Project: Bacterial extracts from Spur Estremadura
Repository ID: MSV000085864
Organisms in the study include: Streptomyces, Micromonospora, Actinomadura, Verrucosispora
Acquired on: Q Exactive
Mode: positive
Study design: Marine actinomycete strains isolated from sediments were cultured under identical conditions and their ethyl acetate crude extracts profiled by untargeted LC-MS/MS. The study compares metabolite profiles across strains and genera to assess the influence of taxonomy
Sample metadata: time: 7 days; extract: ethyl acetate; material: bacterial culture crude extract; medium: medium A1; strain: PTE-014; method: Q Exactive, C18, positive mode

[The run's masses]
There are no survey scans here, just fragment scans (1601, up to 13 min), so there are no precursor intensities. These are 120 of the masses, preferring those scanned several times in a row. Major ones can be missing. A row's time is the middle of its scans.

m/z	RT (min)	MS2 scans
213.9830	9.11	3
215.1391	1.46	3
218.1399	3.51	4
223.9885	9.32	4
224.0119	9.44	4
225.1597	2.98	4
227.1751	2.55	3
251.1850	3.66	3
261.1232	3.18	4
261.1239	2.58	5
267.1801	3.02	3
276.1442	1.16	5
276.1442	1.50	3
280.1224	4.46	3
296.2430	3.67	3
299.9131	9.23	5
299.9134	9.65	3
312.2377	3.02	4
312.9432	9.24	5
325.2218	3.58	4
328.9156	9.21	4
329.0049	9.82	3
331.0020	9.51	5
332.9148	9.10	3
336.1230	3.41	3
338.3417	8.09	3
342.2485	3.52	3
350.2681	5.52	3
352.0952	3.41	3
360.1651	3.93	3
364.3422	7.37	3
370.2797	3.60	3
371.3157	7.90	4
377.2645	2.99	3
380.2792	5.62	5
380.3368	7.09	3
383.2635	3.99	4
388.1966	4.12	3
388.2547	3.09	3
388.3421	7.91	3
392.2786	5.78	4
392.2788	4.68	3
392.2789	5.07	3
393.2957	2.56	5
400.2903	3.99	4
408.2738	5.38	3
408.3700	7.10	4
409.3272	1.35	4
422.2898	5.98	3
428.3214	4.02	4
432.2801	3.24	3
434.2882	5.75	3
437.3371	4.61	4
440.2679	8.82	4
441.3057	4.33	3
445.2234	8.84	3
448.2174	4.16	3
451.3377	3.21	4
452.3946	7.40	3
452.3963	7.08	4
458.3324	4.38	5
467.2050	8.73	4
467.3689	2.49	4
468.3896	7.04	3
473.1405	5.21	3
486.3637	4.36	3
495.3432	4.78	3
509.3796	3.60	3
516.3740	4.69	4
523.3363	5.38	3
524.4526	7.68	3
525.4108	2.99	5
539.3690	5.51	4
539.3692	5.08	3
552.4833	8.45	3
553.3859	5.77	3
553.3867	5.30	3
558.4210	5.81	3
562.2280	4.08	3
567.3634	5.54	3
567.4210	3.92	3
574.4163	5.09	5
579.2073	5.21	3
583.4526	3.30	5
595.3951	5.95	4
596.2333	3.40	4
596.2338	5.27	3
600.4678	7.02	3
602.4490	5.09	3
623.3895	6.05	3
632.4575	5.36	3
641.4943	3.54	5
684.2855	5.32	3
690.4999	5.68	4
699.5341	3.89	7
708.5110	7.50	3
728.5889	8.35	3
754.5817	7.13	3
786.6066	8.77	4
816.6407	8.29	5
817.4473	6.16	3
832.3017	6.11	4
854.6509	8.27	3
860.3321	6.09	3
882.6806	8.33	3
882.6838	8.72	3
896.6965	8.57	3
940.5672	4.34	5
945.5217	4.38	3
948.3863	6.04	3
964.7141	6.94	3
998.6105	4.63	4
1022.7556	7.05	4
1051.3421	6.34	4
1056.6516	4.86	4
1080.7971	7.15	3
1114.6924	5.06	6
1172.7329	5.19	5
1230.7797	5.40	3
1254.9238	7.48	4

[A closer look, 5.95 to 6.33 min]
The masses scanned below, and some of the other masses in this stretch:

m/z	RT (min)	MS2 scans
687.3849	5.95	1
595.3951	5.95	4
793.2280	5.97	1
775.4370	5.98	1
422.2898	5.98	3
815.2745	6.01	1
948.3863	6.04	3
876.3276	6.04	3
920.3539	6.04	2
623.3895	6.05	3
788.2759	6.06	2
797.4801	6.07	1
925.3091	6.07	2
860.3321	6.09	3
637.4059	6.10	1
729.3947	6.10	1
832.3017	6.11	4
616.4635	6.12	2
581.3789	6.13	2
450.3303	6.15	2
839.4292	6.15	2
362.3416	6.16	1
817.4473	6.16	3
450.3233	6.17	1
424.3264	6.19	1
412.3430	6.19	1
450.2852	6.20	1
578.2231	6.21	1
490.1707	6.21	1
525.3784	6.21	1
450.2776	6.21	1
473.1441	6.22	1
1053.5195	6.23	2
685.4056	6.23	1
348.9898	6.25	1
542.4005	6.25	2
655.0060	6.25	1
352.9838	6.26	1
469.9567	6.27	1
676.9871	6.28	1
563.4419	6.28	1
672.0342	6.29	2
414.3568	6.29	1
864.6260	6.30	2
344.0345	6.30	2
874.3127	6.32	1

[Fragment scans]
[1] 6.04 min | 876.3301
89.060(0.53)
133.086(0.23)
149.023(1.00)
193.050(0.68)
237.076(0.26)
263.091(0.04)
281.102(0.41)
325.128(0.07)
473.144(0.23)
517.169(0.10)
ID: Ion C42H54NO19+, likely [M+NH4]+ of C42H50O19; structure open. Estimated probability 0.80.
Chance of each structure for C42H50O19 [M+NH4]+:
  O=C(OCCOCCO)c1ccccc1C(=O)OCCOCCOC(=O)c1ccccc1C(=O)OCCOCCOC(=O)c1ccccc1C(=O)OCCOCCOCCO (in silico) (0.15)
  other (0.85)
Peaks:
  89.060 C4H9O2+
  133.086 C6H13O3+
  149.023 C8H5O3+
  193.050 C10H9O4+
  237.076 C12H13O5+
  263.091 C14H15O5+
  281.102 C14H17O6+
  325.128 C16H21O7+
  473.144 C24H25O10+
  517.169 C26H29O11+

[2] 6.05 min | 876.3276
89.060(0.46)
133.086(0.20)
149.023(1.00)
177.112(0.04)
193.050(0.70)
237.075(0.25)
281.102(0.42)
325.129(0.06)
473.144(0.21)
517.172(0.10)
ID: Ion C42H54NO19+, likely [M+NH4]+ of C42H50O19; structure open. Estimated probability 0.80.
Chance of each structure for C42H50O19 [M+NH4]+:
  O=C(OCCOCCO)c1ccccc1C(=O)OCCOCCOC(=O)c1ccccc1C(=O)OCCOCCOC(=O)c1ccccc1C(=O)OCCOCCOCCO (in silico) (0.15)
  other (0.85)
Peaks:
  89.060 C4H9O2+
  133.086 C6H13O3+
  149.023 C8H5O3+
  177.112 C8H17O4+
  193.050 C10H9O4+
  237.075 C12H13O5+
  281.102 C14H17O6+
  325.129 C16H21O7+
  473.144 C24H25O10+
  517.172 C26H29O11+

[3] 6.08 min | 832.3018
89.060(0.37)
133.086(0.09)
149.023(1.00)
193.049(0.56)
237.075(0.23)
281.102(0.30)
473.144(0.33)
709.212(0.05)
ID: Ion C40H50NO18+, likely [M+NH4]+ of C40H46O18; structure open. Estimated probability 0.83.
Chance of each structure for C40H46O18 [M+NH4]+:
  O=C(OCCOCCO)c1ccc(C(=O)OCCOCCOC(=O)c2ccc(C(=O)OCCOCCOC(=O)c3ccc(C(=O)OCCOCCO)cc3)cc2)cc1 (0.10)
  O=C(OCCOCCO)c1ccccc1C(=O)OCCOCCOC(=O)c1ccccc1C(=O)OCCOCCOC(=O)c1ccccc1C(=O)OCCOCCO (in silico) (0.06)
  O=C(OCCOCCOCCO)c1ccccc1C(=O)OCCOC(=O)c1ccccc1C(=O)OCCOC(=O)c1ccccc1C(=O)OCCOCCOCCO (in silico) (0.03)
  other (0.81)
Peaks:
  89.060 C4H9O2+
  133.086 C6H13O3+
  149.023 C8H5O3+
  193.049 C10H9O4+
  237.075 C12H13O5+
  281.102 C14H17O6+
  473.144 C24H25O10+

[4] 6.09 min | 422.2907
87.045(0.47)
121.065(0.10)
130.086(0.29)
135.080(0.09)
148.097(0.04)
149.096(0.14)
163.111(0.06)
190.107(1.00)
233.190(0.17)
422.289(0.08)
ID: Tentative composition C24H40NO5+. Estimated probability 0.89.
Peaks:
  87.045 C4H7O2+
  121.065 C8H9O+
  130.086 C6H12NO2+
  135.080 C9H11O+
  148.097 C6H14NO3+
  149.096 C10H13O+
  163.111 C11H15O+
  190.107 C8H16NO4+
  233.190 C16H25O+
  422.289 C24H40NO5+ precursor

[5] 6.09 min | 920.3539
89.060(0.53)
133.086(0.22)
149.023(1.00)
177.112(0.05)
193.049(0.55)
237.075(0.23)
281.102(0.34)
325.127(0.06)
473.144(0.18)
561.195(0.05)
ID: Ion C44H58NO20+, likely [M+NH4]+ of C44H54O20; structure open. Estimated probability 0.74.
Peaks:
  89.060 C4H9O2+
  133.086 C6H13O3+
  149.023 C8H5O3+
  177.112 C8H17O4+
  193.049 C10H9O4+
  237.075 C12H13O5+
  281.102 C14H17O6+
  325.127 C16H21O7+
  473.144 C24H25O10+
  561.195 C28H33O12+

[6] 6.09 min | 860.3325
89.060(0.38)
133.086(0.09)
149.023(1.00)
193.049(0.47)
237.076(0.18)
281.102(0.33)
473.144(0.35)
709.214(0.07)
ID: Tentative composition C42H54NO18+. Estimated probability 0.53.
Peaks:
  89.060 C4H9O2+
  133.086 C6H13O3+
  149.023 C8H5O3+
  193.049 C10H9O4+
  237.076 C12H13O5+
  281.102 C14H17O6+
  473.144 C24H25O10+

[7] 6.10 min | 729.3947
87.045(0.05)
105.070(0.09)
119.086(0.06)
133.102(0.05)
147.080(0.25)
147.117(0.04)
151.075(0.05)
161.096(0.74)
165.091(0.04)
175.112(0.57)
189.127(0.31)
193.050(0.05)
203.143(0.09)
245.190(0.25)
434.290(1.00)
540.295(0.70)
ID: By mass alone: 133.102 C10H13+, 119.086 C9H11+, 105.070 C8H9+.

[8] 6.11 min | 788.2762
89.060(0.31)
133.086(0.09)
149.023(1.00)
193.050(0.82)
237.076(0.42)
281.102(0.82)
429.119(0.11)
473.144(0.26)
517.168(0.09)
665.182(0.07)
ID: Ion C38H46NO17+, likely [M+NH4]+ of C38H42O17; structure open. Estimated probability 0.84.
Peaks:
  89.060 C4H9O2+
  133.086 C6H13O3+
  149.023 C8H5O3+
  193.050 C10H9O4+
  237.076 C12H13O5+
  281.102 C14H17O6+
  429.119 C22H21O9+
  473.144 C24H25O10+
  517.168 C26H29O11+

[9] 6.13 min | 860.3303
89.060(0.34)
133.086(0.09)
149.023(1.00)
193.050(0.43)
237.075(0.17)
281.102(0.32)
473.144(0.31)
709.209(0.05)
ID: Tentative composition C42H54NO18+. Estimated probability 0.53.
Peaks:
  89.060 C4H9O2+
  133.086 C6H13O3+
  149.023 C8H5O3+
  193.050 C10H9O4+
  237.075 C12H13O5+
  281.102 C14H17O6+
  473.144 C24H25O10+

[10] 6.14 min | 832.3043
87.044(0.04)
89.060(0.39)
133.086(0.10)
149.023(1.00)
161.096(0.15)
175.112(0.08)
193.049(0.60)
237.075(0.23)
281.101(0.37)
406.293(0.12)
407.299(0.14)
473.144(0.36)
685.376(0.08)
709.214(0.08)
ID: Ion C40H50NO18+, likely [M+NH4]+ of C40H46O18; structure open. Estimated probability 0.82.
Chance of each structure for C40H46O18 [M+NH4]+:
  O=C(OCCOCCO)c1ccc(C(=O)OCCOCCOC(=O)c2ccc(C(=O)OCCOCCOC(=O)c3ccc(C(=O)OCCOCCO)cc3)cc2)cc1 (0.10)
  O=C(OCCOCCO)c1ccccc1C(=O)OCCOCCOC(=O)c1ccccc1C(=O)OCCOCCOC(=O)c1ccccc1C(=O)OCCOCCO (in silico) (0.06)
  O=C(OCCOCCOCCO)c1ccccc1C(=O)OCCOC(=O)c1ccccc1C(=O)OCCOC(=O)c1ccccc1C(=O)OCCOCCOCCO (in silico) (0.03)
  other (0.81)
Peaks:
  87.044 C4H7O2+
  89.060 C4H9O2+
  133.086 C6H13O3+
  149.023 C8H5O3+
  161.096 C11H13O+
  175.112 C12H15O+
  193.049 C10H9O4+
  237.075 C12H13O5+
  281.101 C14H17O6+
  473.144 C24H25O10+

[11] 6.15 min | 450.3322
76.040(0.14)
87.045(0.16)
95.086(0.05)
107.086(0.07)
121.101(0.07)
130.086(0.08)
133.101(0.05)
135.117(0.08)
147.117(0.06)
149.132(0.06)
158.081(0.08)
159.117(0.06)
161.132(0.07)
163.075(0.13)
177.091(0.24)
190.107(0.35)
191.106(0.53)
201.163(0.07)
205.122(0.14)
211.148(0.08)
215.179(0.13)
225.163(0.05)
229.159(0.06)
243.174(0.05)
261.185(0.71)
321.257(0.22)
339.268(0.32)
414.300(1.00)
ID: By mass alone: 161.132 C12H17+, 159.117 C12H15+, 149.132 C11H17+, 147.117 C11H15+, 135.117 C10H15+, 133.101 C10H13+, 121.101 C9H13+, 107.086 C8H11+, 95.086 C7H11+, 87.045 C4H7O2+, 76.040 C2H6NO2+.

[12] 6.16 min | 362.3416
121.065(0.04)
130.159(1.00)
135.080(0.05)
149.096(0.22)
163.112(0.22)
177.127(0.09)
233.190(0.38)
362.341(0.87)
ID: Ion C24H44NO+, likely [M+H]+ of C24H43NO; structure open. Estimated probability 0.87.
Peaks:
  121.065 C8H9O+
  130.159 C8H20N+
  135.080 C9H11O+
  149.096 C10H13O+
  163.112 C11H15O+
  177.127 C12H17O+
  233.190 C16H25O+
  362.341 C24H44NO+ precursor

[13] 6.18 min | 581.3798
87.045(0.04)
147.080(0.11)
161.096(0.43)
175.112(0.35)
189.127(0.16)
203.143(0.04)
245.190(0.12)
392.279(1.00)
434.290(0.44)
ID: Formula candidates: C31H53N2O8+, score 0.13.

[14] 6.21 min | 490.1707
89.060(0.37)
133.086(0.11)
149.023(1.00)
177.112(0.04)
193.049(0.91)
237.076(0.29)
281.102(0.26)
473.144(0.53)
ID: Ion C24H28NO10+, likely [M+NH4]+ of C24H24O10; structure open. Estimated probability 0.97. Class: Carboxylic acids and derivatives.
Peaks:
  89.060 C4H9O2+
  133.086 C6H13O3+
  149.023 C8H5O3+
  177.112 C8H17O4+
  193.049 C10H9O4+
  237.076 C12H13O5+
  281.102 C14H17O6+
  473.144 C24H25O10+ loss of NH3

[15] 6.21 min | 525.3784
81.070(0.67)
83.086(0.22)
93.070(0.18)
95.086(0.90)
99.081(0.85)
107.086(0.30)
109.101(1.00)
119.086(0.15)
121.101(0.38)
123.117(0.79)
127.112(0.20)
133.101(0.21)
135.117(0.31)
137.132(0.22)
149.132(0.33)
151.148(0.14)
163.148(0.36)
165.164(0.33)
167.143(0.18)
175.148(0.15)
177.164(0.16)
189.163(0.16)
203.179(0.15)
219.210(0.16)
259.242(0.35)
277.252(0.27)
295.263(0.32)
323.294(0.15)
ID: Ion C30H53O7+; neutral C30H52O7, RDBE 5; structure open.
Peaks:
  81.070 C6H9+
  83.086 C6H11+
  93.070 C7H9+
  95.086 C7H11+
  99.081 C6H11O+
  107.086 C8H11+
  109.101 C8H13+
  119.086 C9H11+
  121.101 C9H13+
  123.117 C9H15+
  127.112 C8H15O+
  133.101 C10H13+
  135.117 C10H15+
  137.132 C10H17+
  149.132 C11H17+
  151.148 C11H19+
  163.148 C12H19+
  165.164 C12H21+
  167.143 C11H19O+
  175.148 C13H19+
  177.164 C13H21+
  189.163 C14H21+
  203.179 C15H23+
  219.210 C16H27+
  259.242 C19H31+
  277.252 C19H33O+
  295.263 C19H35O2+
  323.294 C21H39O2+

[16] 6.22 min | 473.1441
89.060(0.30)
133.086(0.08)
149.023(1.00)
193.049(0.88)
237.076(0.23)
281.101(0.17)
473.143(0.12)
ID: Appears at about the same time as scan 14, and together they fit one molecule, C24H24O10, as [M+NH4]+ there and [M+H]+ here. Tentatively O=C1OCCOCCOC(=O)c2ccccc2C(=O)OCCOCCOC(=O)c2ccccc21 or a related isomer (C24H24O10, [M+H]+). Estimated probability 0.51.
Chance of each structure for C24H24O10 [M+H]+:
  O=C1OCCOCCOC(=O)c2ccccc2C(=O)OCCOCCOC(=O)c2ccccc21 (0.26)
  O=C1OCCOCCOC(=O)c2ccc(cc2)C(=O)OCCOCCOC(=O)c2ccc1cc2 (0.10)
  other (0.64)
Peaks:
  89.060 C4H9O2+
  133.086 C6H13O3+
  149.023 C8H5O3+
  193.049 C10H9O4+
  237.076 C12H13O5+
  281.101 C14H17O6+
  473.143 C24H25O10+ precursor

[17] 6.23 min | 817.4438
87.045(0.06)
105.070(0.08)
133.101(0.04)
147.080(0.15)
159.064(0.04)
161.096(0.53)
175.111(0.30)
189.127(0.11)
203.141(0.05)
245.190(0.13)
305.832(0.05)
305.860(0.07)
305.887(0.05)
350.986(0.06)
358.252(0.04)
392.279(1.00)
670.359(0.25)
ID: By mass alone: 105.070 C8H9+, 87.045 C4H7O2+.

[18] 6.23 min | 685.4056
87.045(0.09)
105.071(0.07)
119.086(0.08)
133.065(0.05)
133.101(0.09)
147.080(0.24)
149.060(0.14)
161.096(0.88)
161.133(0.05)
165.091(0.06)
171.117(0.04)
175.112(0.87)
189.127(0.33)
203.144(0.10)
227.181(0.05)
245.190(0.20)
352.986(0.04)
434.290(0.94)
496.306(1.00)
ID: By mass alone: 133.101 C10H13+, 119.086 C9H11+, 105.071 C8H9+, 87.045 C4H7O2+.

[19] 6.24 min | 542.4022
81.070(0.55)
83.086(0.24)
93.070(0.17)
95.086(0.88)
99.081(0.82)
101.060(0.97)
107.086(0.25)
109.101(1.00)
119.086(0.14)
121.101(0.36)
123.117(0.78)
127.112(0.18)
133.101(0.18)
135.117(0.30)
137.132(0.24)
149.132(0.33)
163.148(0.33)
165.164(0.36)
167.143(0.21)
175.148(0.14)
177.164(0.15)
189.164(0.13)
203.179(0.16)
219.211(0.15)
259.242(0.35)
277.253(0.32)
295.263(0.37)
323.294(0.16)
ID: Tentative composition C30H56NO7+. This spectrum alone may not be enough to confirm it. Estimated probability 0.70.
Peaks:
  81.070 C6H9+
  83.086 C6H11+
  93.070 C7H9+
  95.086 C7H11+
  99.081 C6H11O+
  101.060 C5H9O2+
  107.086 C8H11+
  109.101 C8H13+
  119.086 C9H11+
  121.101 C9H13+
  123.117 C9H15+
  127.112 C8H15O+
  133.101 C10H13+
  135.117 C10H15+
  137.132 C10H17+
  149.132 C11H17+
  163.148 C12H19+
  165.164 C12H21+
  167.143 C11H19O+
  175.148 C13H19+
  177.164 C13H21+
  189.164 C14H21+
  203.179 C15H23+
  219.211 C16H27+
  259.242 C19H31+
  277.253 C19H33O+
  295.263 C19H35O2+
  323.294 C21H39O2+

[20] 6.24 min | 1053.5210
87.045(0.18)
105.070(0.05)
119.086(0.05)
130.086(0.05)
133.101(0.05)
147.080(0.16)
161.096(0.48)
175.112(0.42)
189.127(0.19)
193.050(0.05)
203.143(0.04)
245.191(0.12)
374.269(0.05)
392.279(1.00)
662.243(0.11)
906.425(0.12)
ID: By mass alone: 119.086 C9H11+, 87.045 C4H7O2+.

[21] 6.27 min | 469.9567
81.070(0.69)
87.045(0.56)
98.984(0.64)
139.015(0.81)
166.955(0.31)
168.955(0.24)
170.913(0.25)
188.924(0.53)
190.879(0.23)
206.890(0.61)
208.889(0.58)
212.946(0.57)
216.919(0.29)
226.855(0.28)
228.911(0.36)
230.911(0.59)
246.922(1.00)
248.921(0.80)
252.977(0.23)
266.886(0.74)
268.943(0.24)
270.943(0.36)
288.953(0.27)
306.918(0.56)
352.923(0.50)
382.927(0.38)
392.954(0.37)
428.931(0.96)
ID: By mass alone: 87.045 C4H7O2+, 81.070 C6H9+.

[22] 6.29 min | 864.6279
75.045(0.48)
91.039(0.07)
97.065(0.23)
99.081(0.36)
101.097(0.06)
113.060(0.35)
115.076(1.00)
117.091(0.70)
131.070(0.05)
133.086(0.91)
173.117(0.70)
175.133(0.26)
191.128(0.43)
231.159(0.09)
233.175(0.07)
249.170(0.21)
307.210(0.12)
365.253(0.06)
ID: Ion C42H90NO16+, likely [M+NH4]+ of C42H86O16; structure open. Estimated probability 0.74.
Peaks:
  75.045 C3H7O2+
  91.039 C3H7O3+
  97.065 C6H9O+
  99.081 C6H11O+
  101.097 C6H13O+
  113.060 C6H9O2+
  115.076 C6H11O2+
  117.091 C6H13O2+
  131.070 C6H11O3+
  133.086 C6H13O3+
  173.117 C9H17O3+
  175.133 C9H19O3+
  191.128 C9H19O4+
  231.159 C12H23O4+
  233.175 C12H25O4+
  249.170 C12H25O5+
  307.210 C15H31O6+
  365.253 C18H37O7+

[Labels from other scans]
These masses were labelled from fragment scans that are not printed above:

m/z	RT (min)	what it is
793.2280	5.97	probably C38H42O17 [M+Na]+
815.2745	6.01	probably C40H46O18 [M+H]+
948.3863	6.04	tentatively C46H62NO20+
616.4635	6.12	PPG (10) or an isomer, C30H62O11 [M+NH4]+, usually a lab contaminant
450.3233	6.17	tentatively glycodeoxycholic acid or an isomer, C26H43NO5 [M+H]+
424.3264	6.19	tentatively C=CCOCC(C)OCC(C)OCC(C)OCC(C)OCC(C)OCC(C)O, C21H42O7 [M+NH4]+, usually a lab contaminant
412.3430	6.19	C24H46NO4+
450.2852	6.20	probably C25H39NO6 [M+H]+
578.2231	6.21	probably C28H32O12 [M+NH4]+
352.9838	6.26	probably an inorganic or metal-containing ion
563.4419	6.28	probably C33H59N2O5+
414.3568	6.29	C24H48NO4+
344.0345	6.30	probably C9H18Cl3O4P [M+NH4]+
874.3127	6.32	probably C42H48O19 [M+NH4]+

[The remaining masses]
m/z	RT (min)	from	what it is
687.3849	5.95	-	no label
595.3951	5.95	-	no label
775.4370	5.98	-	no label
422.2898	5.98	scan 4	tentatively C24H40NO5+
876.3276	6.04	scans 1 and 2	probably C42H50O19 [M+NH4]+
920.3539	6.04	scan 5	probably C44H54O20 [M+NH4]+
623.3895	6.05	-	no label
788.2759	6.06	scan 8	probably C38H42O17 [M+NH4]+
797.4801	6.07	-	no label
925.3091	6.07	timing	probably [M+Na]+ of the molecule that gives 920.3539 (C44H54O20)
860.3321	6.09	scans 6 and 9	tentatively C42H54NO18+
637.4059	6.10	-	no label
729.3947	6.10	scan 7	no label
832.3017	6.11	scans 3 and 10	probably C40H46O18 [M+NH4]+
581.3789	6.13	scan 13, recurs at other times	no label (perhaps background, or a peak's tail)
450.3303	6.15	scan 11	no label
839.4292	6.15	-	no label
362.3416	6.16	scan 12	probably C24H43NO [M+H]+
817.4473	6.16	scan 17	no label
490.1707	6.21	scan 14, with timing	probably [M+NH4]+ of the molecule that gives 473.1441 (C24H24O10), usually a lab contaminant
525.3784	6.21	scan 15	C30H53O7+
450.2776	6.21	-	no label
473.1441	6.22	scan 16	tentatively O=C1OCCOCCOC(=O)c2ccccc2C(=O)OCCOCCOC(=O)c2ccccc21 or an isomer, C24H24O10 [M+H]+, usually a lab contaminant
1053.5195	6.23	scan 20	no label
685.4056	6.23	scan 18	no label
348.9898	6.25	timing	probably [M+Na]+ of the molecule that gives 344.0345 (C9H18Cl3O4P)
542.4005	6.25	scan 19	tentatively C30H56NO7+
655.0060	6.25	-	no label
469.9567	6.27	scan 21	no label
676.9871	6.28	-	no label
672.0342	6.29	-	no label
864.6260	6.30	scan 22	probably C42H86O16 [M+NH4]+

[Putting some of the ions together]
- At 6.04 min, 2 masses probably come from one molecule, C44H54O20: 920.3539 [M+NH4]+ and 925.3091 [M+Na]+.
- At 6.22 min, 2 masses probably come from one molecule, tentatively O=C1OCCOCCOC(=O)c2ccccc2C(=O)OCCOCCOC(=O)c2ccccc21 or an isomer (C24H24O10), usually a lab contaminant: 473.1441 [M+H]+ and 490.1707 [M+NH4]+.
- At 6.30 min, 2 masses probably come from one molecule, C9H18Cl3O4P: 344.0345 [M+NH4]+ and 348.9898 [M+Na]+.